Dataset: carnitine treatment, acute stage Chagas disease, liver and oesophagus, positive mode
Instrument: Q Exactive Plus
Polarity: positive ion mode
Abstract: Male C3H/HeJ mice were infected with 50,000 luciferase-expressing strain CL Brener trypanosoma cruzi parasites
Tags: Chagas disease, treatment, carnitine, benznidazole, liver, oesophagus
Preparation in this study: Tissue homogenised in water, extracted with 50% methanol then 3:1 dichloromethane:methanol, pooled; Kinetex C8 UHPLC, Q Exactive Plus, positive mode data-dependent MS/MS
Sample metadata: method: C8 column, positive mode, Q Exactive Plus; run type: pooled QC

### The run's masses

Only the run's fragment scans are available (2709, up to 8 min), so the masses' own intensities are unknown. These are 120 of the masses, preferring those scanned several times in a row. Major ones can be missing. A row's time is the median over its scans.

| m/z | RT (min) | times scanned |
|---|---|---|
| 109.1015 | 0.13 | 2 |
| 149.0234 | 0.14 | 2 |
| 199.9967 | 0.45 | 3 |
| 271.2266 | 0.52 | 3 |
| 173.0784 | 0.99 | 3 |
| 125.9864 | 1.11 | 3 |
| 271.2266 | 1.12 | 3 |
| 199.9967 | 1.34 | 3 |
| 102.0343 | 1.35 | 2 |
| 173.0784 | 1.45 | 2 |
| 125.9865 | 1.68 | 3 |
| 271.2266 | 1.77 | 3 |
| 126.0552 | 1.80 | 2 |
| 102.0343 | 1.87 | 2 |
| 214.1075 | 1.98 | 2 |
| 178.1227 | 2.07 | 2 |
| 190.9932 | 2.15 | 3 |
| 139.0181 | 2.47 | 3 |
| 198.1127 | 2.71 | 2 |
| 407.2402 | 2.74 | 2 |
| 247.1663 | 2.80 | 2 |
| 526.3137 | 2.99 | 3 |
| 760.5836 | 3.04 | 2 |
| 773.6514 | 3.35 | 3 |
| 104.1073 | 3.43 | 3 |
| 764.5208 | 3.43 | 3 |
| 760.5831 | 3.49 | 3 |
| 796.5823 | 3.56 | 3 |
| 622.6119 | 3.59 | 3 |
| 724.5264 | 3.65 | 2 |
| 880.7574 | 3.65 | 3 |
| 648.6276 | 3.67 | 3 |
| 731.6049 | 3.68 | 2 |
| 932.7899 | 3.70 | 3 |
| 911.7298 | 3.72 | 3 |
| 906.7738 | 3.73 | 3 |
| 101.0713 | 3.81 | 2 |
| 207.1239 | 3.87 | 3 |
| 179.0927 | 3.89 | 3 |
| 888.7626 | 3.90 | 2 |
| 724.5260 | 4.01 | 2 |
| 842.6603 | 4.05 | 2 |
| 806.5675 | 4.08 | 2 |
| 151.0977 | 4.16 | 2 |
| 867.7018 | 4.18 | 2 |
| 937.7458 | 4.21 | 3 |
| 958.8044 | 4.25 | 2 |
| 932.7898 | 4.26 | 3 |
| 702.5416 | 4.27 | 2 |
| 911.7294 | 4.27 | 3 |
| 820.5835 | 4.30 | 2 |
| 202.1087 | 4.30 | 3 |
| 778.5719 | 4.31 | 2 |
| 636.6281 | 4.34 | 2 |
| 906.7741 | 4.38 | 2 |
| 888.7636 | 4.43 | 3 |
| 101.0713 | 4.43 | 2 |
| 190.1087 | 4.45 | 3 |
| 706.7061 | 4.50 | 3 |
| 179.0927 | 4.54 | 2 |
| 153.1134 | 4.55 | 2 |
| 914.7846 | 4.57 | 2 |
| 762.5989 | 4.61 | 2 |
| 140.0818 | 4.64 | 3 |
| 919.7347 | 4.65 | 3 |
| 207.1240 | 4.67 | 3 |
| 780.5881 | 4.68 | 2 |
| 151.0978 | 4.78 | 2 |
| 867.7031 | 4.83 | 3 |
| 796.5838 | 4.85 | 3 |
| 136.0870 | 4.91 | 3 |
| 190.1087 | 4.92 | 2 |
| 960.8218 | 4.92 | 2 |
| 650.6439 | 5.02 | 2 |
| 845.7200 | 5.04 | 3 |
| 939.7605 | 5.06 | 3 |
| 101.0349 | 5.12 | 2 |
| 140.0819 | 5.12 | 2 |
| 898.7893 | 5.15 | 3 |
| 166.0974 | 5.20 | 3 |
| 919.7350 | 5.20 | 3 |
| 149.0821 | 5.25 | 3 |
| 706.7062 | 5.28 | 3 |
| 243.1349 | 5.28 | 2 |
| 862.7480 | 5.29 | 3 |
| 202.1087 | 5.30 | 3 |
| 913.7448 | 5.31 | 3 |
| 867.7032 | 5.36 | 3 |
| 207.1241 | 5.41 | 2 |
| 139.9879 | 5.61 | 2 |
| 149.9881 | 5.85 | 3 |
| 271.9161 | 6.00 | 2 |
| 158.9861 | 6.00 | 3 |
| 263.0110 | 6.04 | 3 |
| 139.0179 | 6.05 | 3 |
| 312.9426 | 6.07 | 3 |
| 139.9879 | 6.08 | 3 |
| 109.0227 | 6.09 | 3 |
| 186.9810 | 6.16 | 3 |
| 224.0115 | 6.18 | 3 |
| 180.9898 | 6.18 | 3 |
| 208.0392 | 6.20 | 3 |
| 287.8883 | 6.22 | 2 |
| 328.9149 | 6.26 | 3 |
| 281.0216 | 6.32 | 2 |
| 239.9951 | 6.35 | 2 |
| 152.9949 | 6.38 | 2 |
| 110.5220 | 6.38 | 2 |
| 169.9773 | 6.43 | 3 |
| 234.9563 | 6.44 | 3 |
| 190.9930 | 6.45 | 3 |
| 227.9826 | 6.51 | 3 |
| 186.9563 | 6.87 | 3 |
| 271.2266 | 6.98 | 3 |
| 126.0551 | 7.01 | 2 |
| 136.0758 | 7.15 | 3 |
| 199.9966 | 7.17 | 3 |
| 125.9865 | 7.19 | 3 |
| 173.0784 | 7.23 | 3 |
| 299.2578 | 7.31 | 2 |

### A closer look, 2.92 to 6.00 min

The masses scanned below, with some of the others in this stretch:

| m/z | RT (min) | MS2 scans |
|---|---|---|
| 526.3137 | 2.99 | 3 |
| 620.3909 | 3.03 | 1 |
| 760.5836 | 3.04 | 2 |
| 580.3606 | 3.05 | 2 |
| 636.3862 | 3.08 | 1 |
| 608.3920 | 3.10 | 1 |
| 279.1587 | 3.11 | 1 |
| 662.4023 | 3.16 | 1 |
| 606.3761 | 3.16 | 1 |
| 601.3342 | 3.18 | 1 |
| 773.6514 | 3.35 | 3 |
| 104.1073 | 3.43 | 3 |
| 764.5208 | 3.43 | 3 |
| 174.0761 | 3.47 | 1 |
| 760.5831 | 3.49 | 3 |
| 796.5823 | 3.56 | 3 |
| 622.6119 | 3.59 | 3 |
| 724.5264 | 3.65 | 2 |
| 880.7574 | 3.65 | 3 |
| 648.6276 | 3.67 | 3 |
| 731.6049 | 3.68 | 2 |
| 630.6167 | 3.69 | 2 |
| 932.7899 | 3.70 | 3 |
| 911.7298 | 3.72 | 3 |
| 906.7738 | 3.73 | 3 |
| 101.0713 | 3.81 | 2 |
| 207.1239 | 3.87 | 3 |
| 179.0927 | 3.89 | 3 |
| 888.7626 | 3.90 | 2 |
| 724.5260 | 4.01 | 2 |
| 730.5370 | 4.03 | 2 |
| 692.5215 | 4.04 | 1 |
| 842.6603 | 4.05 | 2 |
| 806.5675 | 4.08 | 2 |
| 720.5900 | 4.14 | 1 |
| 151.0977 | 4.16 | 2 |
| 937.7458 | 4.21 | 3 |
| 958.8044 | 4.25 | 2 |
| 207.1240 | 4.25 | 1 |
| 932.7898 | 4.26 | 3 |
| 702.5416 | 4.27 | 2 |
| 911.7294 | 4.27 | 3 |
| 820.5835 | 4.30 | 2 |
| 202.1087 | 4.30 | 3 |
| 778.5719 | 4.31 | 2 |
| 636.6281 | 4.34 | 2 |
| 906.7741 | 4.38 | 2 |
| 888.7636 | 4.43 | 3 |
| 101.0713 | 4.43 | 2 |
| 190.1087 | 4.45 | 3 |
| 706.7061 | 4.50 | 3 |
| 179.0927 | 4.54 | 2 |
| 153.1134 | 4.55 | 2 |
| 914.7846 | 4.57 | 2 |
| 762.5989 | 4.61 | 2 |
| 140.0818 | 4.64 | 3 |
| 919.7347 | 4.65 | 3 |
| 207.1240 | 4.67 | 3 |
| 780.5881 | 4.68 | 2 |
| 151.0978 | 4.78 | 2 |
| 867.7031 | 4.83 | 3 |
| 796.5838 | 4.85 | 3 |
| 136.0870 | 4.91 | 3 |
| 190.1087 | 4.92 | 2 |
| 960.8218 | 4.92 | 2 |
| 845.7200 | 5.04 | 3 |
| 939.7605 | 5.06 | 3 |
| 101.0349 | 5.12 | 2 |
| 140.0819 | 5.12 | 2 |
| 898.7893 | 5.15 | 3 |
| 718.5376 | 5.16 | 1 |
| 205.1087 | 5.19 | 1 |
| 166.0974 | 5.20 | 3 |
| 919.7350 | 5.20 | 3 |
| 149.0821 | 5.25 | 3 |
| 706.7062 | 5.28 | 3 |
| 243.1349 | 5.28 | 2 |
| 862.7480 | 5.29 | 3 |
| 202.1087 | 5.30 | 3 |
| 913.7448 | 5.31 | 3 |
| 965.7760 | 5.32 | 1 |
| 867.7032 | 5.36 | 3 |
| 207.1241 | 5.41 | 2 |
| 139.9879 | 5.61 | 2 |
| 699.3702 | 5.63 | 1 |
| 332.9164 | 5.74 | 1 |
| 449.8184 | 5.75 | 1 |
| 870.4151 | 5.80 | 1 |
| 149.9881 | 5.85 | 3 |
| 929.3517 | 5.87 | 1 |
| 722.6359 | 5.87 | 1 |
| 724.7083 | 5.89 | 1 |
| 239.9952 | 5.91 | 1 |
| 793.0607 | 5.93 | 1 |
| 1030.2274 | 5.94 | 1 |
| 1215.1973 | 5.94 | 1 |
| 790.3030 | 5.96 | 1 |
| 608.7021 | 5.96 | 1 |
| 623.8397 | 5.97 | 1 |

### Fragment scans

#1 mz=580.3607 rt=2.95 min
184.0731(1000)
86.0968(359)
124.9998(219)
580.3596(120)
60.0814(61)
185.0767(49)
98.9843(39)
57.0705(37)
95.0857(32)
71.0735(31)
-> Ion C28H55NO9P+, likely [M+H]+ of C28H54NO9P; structure open. Class: Glycerophospholipids.
Peak assignments: m/z 580.3596 C28H55NO9P+ (precursor); m/z 184.0731 C5H15NO4P+; m/z 124.9998 C2H6O4P+; m/z 86.0968 C5H12N+; m/z 60.0814 C3H10N+

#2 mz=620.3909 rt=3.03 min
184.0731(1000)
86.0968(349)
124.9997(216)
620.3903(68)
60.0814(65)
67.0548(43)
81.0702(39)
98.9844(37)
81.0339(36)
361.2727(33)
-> The ion is C31H59NO9P+. Class: Glycerophospholipids.
Peak assignments: m/z 620.3903 C31H59NO9P+ (precursor); m/z 184.0731 C5H15NO4P+; m/z 124.9997 C2H6O4P+; m/z 86.0968 C5H12N+; m/z 67.0548 C5H7+; m/z 60.0814 C3H10N+

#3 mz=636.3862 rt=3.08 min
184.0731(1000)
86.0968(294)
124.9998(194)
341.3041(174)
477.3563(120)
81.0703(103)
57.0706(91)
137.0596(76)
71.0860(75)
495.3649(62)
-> The ion is C31H59NO10P+.
Peak assignments: m/z 184.0731 C5H15NO4P+; m/z 137.0596 C8H9O2+; m/z 124.9998 C2H6O4P+; m/z 86.0968 C5H12N+; m/z 81.0703 C6H9+; m/z 71.0860 C5H11+; m/z 57.0706 C4H9+

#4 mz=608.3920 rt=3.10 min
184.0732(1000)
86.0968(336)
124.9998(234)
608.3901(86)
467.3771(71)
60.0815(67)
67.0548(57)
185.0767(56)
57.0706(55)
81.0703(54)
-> The ion is C30H59NO9P+. Class: Glycerophospholipids.
Peak assignments: m/z 608.3901 C30H59NO9P+ (precursor); m/z 184.0732 C5H15NO4P+; m/z 124.9998 C2H6O4P+; m/z 86.0968 C5H12N+; m/z 81.0703 C6H9+; m/z 67.0548 C5H7+; m/z 60.0815 C3H10N+; m/z 57.0706 C4H9+

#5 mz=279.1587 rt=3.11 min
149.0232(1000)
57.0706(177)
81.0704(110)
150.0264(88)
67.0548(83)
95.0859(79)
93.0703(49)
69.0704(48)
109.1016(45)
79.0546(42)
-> Formula C16H22O4, ion [M+H]+. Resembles Dibutyl phthalate (CCCCOC(=O)c1ccccc1C(=O)OCCCC) but not peak for peak; possibly an isomer. Class: Benzenoids > Benzene and substituted derivatives.
Peak assignments: m/z 149.0232 C8H5O3+; m/z 109.1016 C8H13+; m/z 95.0859 C7H11+; m/z 81.0704 C6H9+; m/z 79.0546 C6H7+; m/z 69.0704 C5H9+; m/z 67.0548 C5H7+; m/z 57.0706 C4H9+

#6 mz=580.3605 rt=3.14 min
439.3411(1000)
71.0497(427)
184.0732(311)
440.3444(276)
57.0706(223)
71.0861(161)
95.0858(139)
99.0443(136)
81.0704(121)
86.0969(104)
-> The ion is C28H55NO9P+. Class: Glycerophospholipids.
Peak assignments: m/z 439.3411 C26H47O5+; m/z 184.0732 C5H15NO4P+; m/z 99.0443 C5H7O2+; m/z 95.0858 C7H11+; m/z 86.0969 C5H12N+; m/z 81.0704 C6H9+; m/z 71.0861 C5H11+; m/z 71.0497 C4H7O+; m/z 57.0706 C4H9+

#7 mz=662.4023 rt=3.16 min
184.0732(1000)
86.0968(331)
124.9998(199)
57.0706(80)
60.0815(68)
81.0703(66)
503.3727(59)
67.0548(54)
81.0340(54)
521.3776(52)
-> The ion is C33H61NO10P+.
Peak assignments: m/z 521.3776 C31H54O4P+; m/z 503.3727 C31H51O5+; m/z 184.0732 C5H15NO4P+; m/z 124.9998 C2H6O4P+; m/z 86.0968 C5H12N+; m/z 81.0703 C6H9+; m/z 81.0340 C5H5O+; m/z 67.0548 C5H7+; m/z 60.0815 C3H10N+; m/z 57.0706 C4H9+

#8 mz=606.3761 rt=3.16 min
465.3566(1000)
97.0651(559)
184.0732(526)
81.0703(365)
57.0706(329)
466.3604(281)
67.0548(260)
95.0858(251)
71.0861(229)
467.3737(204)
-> The ion is C30H57NO9P+. Class: Glycerophospholipids.
Peak assignments: m/z 467.3737 C28H51O5+; m/z 465.3566 C28H49O5+; m/z 184.0732 C5H15NO4P+; m/z 97.0651 C6H9O+; m/z 95.0858 C7H11+; m/z 81.0703 C6H9+; m/z 71.0861 C5H11+; m/z 67.0548 C5H7+; m/z 57.0706 C4H9+

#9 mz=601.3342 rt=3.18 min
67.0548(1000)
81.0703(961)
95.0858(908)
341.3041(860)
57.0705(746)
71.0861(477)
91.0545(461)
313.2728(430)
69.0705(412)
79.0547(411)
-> Lipid LPI 18:0 (C27H53O12P, [M+H]+); chains and positions are not fixed.
Peak assignments: m/z 95.0858 C7H11+; m/z 91.0545 C7H7+; m/z 81.0703 C6H9+; m/z 79.0547 C6H7+; m/z 71.0861 C5H11+; m/z 69.0705 C5H9+; m/z 67.0548 C5H7+; m/z 57.0705 C4H9+

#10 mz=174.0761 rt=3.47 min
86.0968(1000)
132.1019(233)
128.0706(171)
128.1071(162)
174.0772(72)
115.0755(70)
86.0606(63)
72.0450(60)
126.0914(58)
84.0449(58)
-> The ion is C7H12NO4+.
Peak assignments: m/z 174.0772 C7H12NO4+ (precursor); m/z 128.0706 C6H10NO2+ loss of CH2O2; m/z 115.0755 C6H11O2+ loss of CHNO2; m/z 86.0968 C5H12N+ loss of C2O4; m/z 86.0606 C4H8NO+ loss of C3H4O3; m/z 84.0449 C4H6NO+ loss of C3H6O3; m/z 72.0450 C3H6NO+

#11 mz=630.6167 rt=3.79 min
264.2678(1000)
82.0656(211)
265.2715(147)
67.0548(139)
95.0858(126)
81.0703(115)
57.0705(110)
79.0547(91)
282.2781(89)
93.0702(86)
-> Fragments are those of a ceramide. Mass fits Cer 18:1;O2/24:1, C42H81NO3, as [M+H-H2O]+.
Peak assignments: m/z 95.0858 C7H11+; m/z 93.0702 C7H9+; m/z 82.0656 C5H8N+; m/z 81.0703 C6H9+; m/z 79.0547 C6H7+; m/z 67.0548 C5H7+; m/z 57.0705 C4H9+

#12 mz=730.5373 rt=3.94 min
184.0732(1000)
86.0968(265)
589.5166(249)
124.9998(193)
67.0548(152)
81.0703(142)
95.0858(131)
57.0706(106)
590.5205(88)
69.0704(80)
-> The ion is C40H77NO8P+. Class: Glycerophospholipids.
Peak assignments: m/z 184.0732 C5H15NO4P+; m/z 124.9998 C2H6O4P+; m/z 95.0858 C7H11+; m/z 86.0968 C5H12N+; m/z 81.0703 C6H9+; m/z 69.0704 C5H9+; m/z 67.0548 C5H7+; m/z 57.0706 C4H9+

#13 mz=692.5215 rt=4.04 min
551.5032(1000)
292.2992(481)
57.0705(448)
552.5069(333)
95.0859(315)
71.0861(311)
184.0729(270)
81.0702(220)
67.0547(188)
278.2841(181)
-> The ion is C37H75NO8P+. Class: Glycerophospholipids.
Peak assignments: m/z 551.5032 C35H67O4+; m/z 278.2841 C19H36N+; m/z 184.0729 C5H15NO4P+; m/z 95.0859 C7H11+; m/z 81.0702 C6H9+; m/z 71.0861 C5H11+; m/z 67.0547 C5H7+; m/z 57.0705 C4H9+

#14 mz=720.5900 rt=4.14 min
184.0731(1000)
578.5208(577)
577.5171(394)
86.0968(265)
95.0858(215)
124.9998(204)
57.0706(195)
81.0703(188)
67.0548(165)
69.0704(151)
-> ether phosphatidylcholine; PC O-32:0; C40H82NO7P; [M+H]+. Sum composition; the individual chains are not resolved.
Peak assignments: m/z 184.0731 C5H15NO4P+; m/z 124.9998 C2H6O4P+; m/z 95.0858 C7H11+; m/z 86.0968 C5H12N+; m/z 81.0703 C6H9+; m/z 69.0704 C5H9+; m/z 67.0548 C5H7+; m/z 57.0706 C4H9+

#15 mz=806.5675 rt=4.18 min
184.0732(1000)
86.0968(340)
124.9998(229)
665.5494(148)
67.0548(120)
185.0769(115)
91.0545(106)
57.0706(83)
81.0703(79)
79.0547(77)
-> The ion is C46H81NO8P+. Class: Glycerophospholipids.
Peak assignments: m/z 184.0732 C5H15NO4P+; m/z 124.9998 C2H6O4P+; m/z 91.0545 C7H7+; m/z 86.0968 C5H12N+; m/z 81.0703 C6H9+; m/z 79.0547 C6H7+; m/z 67.0548 C5H7+; m/z 57.0706 C4H9+

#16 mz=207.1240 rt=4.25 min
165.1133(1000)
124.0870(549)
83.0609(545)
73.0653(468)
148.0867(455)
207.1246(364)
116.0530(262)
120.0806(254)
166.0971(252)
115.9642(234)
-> The ion is C10H15N4O+.
Peak assignments: m/z 207.1246 C10H15N4O+ (precursor); m/z 166.0971 C8H12N3O+ loss of C2H3N; m/z 165.1133 C8H13N4+ loss of C2H2O; m/z 148.0867 C8H10N3+ loss of C2H5NO; m/z 124.0870 C6H10N3+ loss of C4H5NO; m/z 120.0806 C8H10N+ loss of C2H5N3O; m/z 83.0609 C4H7N2+; m/z 73.0653 C4H9O+

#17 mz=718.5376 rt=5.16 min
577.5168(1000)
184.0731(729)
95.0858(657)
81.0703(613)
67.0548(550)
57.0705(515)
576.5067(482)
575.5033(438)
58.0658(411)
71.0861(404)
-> The ion is C39H77NO8P+.
Peak assignments: m/z 575.5033 C37H67O4+; m/z 184.0731 C5H15NO4P+; m/z 95.0858 C7H11+; m/z 81.0703 C6H9+; m/z 71.0861 C5H11+; m/z 67.0548 C5H7+; m/z 58.0658 C3H8N+; m/z 57.0705 C4H9+

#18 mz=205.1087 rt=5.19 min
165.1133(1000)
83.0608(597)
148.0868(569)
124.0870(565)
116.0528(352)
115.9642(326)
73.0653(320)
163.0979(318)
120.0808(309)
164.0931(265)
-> Precursor loses C2H2O to 163.0979. Low-mass fragments fit 164.0931 C7H10N5+, 163.0979 C8H11N4+, 148.0868 C8H10N3+, 124.0870 C6H10N3+, 120.0808 C8H10N+, 83.0608 C4H7N2+, 73.0653 C4H9O+. Ranked ion formulas (unconfirmed): C10H13N4O+, score 0.36.

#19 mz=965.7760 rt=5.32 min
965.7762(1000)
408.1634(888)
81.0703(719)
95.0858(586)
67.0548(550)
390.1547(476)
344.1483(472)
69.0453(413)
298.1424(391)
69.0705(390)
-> Low-mass fragments fit 95.0858 C7H11+, 81.0703 C6H9+, 69.0705 C5H9+, 69.0453 C3H5N2+, 67.0548 C5H7+.

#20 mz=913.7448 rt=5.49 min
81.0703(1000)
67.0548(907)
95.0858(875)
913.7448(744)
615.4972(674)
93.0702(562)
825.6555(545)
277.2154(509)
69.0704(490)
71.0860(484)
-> Low-mass fragments fit 95.0858 C7H11+, 93.0702 C7H9+, 81.0703 C6H9+, 71.0860 C5H11+, 69.0704 C5H9+, 67.0548 C5H7+.

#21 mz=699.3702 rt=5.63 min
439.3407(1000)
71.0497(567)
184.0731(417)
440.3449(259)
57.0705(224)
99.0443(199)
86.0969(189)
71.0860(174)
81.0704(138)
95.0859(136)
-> Low-mass fragments fit 99.0443 C5H7O2+, 95.0859 C7H11+, 86.0969 C5H12N+, 81.0704 C6H9+, 71.0860 C5H11+, 71.0497 C4H7O+, 57.0705 C4H9+.

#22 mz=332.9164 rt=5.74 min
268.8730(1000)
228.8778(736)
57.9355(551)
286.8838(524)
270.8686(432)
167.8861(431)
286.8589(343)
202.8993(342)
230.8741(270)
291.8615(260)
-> Likely inorganic or metal-containing ion.

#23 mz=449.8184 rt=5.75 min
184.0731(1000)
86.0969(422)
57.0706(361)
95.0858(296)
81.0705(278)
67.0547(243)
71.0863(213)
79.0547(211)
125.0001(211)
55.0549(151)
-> Low-mass fragments fit 95.0858 C7H11+, 86.0969 C5H12N+, 81.0705 C6H9+, 79.0547 C6H7+, 67.0547 C5H7+, 57.0706 C4H9+, 55.0549 C4H7+.

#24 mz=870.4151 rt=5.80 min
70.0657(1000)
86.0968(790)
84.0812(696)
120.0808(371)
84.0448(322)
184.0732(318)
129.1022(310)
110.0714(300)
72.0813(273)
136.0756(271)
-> Low-mass fragments fit 136.0756 C8H10NO+, 129.1022 C6H13N2O+, 120.0808 C8H10N+, 110.0714 C5H8N3+, 86.0968 C5H12N+, 84.0812 C5H10N+, 84.0448 C4H6NO+, 72.0813 C4H10N+, 70.0657 C4H8N+.

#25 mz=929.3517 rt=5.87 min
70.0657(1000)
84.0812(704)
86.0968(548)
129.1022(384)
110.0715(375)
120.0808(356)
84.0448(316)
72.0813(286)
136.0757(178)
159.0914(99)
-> Low-mass fragments fit 159.0914 C10H11N2+, 136.0757 C8H10NO+, 129.1022 C6H13N2O+, 120.0808 C8H10N+, 110.0715 C5H8N3+, 86.0968 C5H12N+, 84.0812 C5H10N+, 84.0448 C4H6NO+, 72.0813 C4H10N+, 70.0657 C4H8N+.

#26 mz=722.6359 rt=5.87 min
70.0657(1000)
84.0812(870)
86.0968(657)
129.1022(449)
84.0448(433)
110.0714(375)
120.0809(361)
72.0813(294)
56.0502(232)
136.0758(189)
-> Low-mass fragments fit 136.0758 C8H10NO+, 129.1022 C6H13N2O+, 120.0809 C8H10N+, 110.0714 C5H8N3+, 86.0968 C5H12N+, 84.0812 C5H10N+, 84.0448 C4H6NO+, 72.0813 C4H10N+, 70.0657 C4H8N+, 56.0502 C3H6N+.

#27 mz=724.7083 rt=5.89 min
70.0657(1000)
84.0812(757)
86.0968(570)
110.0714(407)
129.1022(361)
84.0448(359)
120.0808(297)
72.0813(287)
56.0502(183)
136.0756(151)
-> Low-mass fragments fit 136.0756 C8H10NO+, 129.1022 C6H13N2O+, 120.0808 C8H10N+, 110.0714 C5H8N3+, 86.0968 C5H12N+, 84.0812 C5H10N+, 84.0448 C4H6NO+, 72.0813 C4H10N+, 70.0657 C4H8N+. Ranked ion formulas (unconfirmed): C46H95NO2P+, score 0.17.

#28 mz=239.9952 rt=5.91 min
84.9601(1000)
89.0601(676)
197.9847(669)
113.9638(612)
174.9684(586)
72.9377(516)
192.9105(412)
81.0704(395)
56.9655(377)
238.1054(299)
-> Probably not a sample metabolite as such: iron adduct ion, FeC8H10NO4+.

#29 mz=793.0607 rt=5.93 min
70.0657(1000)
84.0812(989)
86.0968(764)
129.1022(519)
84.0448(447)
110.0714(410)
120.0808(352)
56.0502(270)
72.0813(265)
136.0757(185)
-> Low-mass fragments fit 136.0757 C8H10NO+, 129.1022 C6H13N2O+, 120.0808 C8H10N+, 110.0714 C5H8N3+, 86.0968 C5H12N+, 84.0812 C5H10N+, 84.0448 C4H6NO+, 72.0813 C4H10N+, 70.0657 C4H8N+, 56.0502 C3H6N+.

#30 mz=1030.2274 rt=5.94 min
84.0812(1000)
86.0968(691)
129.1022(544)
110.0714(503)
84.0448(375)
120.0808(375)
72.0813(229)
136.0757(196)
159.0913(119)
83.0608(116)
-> Low-mass fragments fit 136.0757 C8H10NO+, 129.1022 C6H13N2O+, 120.0808 C8H10N+, 110.0714 C5H8N3+, 86.0968 C5H12N+, 84.0812 C5H10N+, 84.0448 C4H6NO+, 83.0608 C4H7N2+, 72.0813 C4H10N+.

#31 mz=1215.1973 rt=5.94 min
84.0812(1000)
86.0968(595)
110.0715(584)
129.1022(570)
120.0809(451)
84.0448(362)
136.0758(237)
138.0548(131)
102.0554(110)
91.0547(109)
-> Low-mass fragments fit 138.0548 C7H8NO2+, 136.0758 C8H10NO+, 129.1022 C6H13N2O+, 120.0809 C8H10N+, 110.0715 C5H8N3+, 102.0554 C4H8NO2+, 91.0547 C7H7+, 86.0968 C5H12N+, 84.0812 C5H10N+, 84.0448 C4H6NO+.

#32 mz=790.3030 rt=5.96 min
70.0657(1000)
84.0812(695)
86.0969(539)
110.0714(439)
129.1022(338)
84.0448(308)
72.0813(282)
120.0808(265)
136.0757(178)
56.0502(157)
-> Low-mass fragments fit 136.0757 C8H10NO+, 129.1022 C6H13N2O+, 120.0808 C8H10N+, 110.0714 C5H8N3+, 86.0969 C5H12N+, 84.0812 C5H10N+, 84.0448 C4H6NO+, 72.0813 C4H10N+, 70.0657 C4H8N+.

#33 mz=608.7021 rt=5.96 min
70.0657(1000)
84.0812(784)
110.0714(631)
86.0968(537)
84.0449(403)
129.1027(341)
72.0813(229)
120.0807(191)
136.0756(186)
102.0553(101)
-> Low-mass fragments fit 136.0756 C8H10NO+, 129.1027 C6H13N2O+, 120.0807 C8H10N+, 110.0714 C5H8N3+, 102.0553 C4H8NO2+, 86.0968 C5H12N+, 84.0812 C5H10N+, 84.0449 C4H6NO+, 72.0813 C4H10N+, 70.0657 C4H8N+.

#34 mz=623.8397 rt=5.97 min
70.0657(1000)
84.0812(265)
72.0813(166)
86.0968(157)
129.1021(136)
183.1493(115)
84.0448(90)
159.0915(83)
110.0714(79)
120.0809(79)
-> Low-mass fragments fit 159.0915 C10H11N2+, 129.1021 C6H13N2O+, 120.0809 C8H10N+, 110.0714 C5H8N3+, 86.0968 C5H12N+, 84.0812 C5H10N+, 84.0448 C4H6NO+, 72.0813 C4H10N+, 70.0657 C4H8N+.

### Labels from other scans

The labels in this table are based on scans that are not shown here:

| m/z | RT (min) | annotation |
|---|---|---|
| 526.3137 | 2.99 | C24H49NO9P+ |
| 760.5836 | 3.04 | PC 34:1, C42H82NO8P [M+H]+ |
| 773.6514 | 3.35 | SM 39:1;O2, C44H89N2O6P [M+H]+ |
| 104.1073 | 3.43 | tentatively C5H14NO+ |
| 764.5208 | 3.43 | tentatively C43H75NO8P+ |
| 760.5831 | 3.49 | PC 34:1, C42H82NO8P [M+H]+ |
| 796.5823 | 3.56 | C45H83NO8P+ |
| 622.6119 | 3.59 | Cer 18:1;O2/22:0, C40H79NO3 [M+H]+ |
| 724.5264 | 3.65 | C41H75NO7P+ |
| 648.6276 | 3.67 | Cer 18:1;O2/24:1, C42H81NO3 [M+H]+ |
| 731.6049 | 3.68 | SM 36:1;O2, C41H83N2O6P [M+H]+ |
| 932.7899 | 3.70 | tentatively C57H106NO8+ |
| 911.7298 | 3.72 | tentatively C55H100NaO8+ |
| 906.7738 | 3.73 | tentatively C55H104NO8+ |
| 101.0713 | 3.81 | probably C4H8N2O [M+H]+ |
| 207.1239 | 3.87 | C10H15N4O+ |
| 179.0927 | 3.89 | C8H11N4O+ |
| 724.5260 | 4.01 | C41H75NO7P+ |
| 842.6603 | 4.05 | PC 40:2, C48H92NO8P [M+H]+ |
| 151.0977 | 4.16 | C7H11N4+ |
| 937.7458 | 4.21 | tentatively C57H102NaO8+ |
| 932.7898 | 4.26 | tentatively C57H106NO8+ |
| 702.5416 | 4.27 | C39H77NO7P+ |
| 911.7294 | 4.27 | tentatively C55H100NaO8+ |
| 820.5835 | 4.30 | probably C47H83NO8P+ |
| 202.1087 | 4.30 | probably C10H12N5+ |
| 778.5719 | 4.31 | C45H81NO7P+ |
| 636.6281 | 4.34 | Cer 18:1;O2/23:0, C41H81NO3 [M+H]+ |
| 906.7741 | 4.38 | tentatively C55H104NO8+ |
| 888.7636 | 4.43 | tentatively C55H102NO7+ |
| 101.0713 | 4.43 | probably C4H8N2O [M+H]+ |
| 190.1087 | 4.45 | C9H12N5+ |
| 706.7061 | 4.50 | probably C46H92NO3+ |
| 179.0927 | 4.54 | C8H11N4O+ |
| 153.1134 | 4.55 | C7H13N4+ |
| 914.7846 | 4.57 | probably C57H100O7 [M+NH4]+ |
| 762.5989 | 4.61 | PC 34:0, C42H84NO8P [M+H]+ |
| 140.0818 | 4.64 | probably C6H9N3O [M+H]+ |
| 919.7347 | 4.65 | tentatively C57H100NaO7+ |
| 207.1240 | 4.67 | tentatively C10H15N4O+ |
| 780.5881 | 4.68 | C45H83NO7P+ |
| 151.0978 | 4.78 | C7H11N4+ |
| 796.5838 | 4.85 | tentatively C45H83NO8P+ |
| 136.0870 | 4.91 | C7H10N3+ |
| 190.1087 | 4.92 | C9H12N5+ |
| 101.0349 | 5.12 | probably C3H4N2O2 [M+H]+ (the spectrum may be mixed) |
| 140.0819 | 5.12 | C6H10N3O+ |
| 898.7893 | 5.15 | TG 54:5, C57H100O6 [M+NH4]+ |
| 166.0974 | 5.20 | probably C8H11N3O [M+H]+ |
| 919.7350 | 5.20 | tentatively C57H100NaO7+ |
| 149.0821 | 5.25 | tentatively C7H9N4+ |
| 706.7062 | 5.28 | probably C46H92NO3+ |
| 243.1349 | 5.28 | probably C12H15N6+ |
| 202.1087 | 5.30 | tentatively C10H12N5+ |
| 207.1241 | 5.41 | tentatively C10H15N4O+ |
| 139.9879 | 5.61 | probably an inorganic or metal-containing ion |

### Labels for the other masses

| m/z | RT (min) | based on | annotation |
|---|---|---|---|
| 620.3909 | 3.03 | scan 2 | C31H59NO9P+ |
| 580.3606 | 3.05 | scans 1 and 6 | probably C28H54NO9P [M+H]+ |
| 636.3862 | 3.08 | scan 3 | C31H59NO10P+ |
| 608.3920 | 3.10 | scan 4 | C30H59NO9P+ |
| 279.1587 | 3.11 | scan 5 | tentatively Dibutyl phthalate or an isomer, C16H22O4 [M+H]+, usually a lab contaminant |
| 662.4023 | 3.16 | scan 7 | C33H61NO10P+ |
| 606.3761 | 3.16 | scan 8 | C30H57NO9P+ |
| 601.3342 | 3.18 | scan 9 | LPI 18:0, C27H53O12P [M+H]+ |
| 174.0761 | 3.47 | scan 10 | C7H12NO4+ |
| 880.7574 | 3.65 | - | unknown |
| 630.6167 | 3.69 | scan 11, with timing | probably [M+H-H2O]+ of the molecule that gives 648.6276 (Cer 18:1;O2/24:1) |
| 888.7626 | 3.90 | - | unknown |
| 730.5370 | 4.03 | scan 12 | C40H77NO8P+ |
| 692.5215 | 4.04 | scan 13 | C37H75NO8P+ |
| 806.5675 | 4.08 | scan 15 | C46H81NO8P+ |
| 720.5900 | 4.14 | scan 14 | PC O-32:0, C40H82NO7P [M+H]+ |
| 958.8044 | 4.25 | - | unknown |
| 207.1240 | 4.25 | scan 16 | C10H15N4O+ |
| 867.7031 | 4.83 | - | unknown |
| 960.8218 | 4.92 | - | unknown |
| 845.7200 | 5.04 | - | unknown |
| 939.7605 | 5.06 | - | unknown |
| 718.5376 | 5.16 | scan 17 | C39H77NO8P+ |
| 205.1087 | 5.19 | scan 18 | unknown |
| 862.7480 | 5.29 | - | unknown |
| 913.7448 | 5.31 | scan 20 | unknown |
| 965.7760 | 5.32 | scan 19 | unknown |
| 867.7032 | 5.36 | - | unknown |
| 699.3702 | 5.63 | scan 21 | unknown |
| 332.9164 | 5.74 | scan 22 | probably an inorganic or metal-containing ion |
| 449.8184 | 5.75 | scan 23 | unknown |
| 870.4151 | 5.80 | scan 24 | unknown |
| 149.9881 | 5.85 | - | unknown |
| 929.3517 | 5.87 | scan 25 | unknown |
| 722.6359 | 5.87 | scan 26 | unknown |
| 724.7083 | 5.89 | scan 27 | unknown |
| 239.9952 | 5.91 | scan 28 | probably an iron adduct ion |
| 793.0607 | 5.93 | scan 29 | unknown |
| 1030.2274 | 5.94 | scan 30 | unknown |
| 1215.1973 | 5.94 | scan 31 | unknown |
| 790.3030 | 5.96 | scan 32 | unknown |
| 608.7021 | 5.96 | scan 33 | unknown |
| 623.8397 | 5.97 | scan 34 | unknown |

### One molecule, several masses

- At 3.67 min, 2 masses probably come from one molecule, Cer 18:1;O2/24:1 (C42H81NO3): 648.6276 [M+H]+ and 630.6167 [M+H-H2O]+.